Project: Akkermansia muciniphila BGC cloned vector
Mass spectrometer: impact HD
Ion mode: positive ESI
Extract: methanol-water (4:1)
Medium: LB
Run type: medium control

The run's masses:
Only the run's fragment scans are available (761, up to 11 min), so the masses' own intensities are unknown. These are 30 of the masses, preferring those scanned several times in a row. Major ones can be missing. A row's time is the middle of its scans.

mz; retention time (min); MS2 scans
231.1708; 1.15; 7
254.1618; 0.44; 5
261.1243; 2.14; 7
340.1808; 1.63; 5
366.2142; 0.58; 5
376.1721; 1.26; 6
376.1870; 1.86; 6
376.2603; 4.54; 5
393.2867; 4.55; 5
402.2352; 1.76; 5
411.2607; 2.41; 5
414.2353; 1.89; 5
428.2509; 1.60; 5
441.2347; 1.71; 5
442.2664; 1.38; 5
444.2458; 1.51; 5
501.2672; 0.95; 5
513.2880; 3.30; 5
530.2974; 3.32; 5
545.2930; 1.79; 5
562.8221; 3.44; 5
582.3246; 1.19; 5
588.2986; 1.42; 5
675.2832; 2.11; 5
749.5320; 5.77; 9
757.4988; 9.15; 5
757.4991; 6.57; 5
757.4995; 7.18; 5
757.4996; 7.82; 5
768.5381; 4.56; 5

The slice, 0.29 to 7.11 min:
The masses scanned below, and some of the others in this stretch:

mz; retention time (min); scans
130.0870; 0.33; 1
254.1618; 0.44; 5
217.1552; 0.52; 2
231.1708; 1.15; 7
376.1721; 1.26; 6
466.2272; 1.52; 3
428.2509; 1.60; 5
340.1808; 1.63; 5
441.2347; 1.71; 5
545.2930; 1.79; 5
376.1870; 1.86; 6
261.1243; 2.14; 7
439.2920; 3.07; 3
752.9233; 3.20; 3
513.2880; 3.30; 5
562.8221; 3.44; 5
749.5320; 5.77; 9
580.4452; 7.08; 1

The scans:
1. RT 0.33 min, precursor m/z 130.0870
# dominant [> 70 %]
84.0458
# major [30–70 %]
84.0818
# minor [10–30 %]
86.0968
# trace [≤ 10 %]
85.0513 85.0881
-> Losses from the precursor: CO2 to 86.0968, CH2O2 to 84.0818, C2H6O to 84.0458. Tentative composition C6H12NO2+. A better scan would help confirm this. Confidence 0.51.
Ranked candidates for C6H11NO2 [M+H]+: Pipecolic acid, O=C(O)C1CCCCN1, p=28% | none of these, p=72%

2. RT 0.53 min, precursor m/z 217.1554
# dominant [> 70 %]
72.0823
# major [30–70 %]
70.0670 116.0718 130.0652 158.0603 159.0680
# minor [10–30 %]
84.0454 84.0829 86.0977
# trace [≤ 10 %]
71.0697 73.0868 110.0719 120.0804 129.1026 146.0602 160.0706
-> Fragment formulas: 129.1026 C6H13N2O+, 116.0718 C5H10NO2+, 86.0977 C5H12N+, 84.0454 C4H6NO+. Tentative composition C10H21N2O3+. Some main peaks are unassigned, so the spectrum may be mixed.

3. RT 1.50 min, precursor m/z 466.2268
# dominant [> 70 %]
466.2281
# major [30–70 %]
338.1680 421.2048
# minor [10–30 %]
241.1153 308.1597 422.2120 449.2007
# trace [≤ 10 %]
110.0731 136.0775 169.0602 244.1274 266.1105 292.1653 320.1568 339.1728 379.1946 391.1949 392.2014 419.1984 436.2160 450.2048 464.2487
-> Losses from the precursor: NH3 to 449.2007. Ion C19H33N5NaO7+, likely [M+Na]+ of C19H33N5O7; structure open. A better scan would help confirm this. Confidence 0.77.

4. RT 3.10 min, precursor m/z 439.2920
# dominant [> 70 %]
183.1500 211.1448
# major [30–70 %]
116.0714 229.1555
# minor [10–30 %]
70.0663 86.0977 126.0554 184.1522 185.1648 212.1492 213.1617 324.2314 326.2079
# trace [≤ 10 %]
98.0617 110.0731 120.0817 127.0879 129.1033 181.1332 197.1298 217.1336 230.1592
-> Ion C22H39N4O5+, likely [M+H]+ of C22H38N4O5; structure open. Confidence 0.97.
Ranked candidates for C22H38N4O5 [M+H]+: CCC(C)C(N)C(=O)N1CCCC1C(=O)NC(CC(C)C)C(=O)N1CCCC1C(=O)O (in silico), p=7% | CC(C)CC(N)C(=O)N1CCCC1C(=O)NC(CC(C)C)C(=O)N1CCCC1C(=O)O (in silico), p=6% | CCC(C)C(NC(=O)C1CCCN1C(=O)C(N)CC(C)C)C(=O)N1CCCC1C(=O)O (in silico), p=4% | none of these, p=83%

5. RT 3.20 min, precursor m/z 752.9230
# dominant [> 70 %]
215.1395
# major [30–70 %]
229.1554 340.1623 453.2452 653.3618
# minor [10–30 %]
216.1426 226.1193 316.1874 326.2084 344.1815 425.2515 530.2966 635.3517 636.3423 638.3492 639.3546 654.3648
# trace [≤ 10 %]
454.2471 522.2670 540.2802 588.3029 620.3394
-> Unassigned.

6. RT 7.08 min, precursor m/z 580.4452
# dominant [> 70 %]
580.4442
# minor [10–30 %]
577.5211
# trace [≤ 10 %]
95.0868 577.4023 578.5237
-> Tentative composition C34H59N3NaO3+. This ion alone may not settle the call.

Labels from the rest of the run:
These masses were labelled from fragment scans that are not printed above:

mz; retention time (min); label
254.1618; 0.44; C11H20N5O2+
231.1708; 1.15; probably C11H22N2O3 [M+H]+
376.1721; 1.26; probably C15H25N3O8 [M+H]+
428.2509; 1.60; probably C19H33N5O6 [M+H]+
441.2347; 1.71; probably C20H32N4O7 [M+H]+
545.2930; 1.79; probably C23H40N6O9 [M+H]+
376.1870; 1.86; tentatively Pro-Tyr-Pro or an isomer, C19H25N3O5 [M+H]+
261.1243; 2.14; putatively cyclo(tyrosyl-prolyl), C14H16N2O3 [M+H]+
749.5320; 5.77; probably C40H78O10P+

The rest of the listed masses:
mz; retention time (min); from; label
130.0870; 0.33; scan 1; tentatively C6H12NO2+
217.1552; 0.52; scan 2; tentatively C10H21N2O3+ (the spectrum may be mixed)
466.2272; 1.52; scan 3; probably C19H33N5O7 [M+Na]+
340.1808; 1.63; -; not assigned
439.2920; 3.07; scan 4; probably C22H38N4O5 [M+H]+
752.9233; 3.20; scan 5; not assigned
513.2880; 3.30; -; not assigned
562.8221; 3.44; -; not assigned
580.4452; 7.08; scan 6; tentatively C34H59N3NaO3+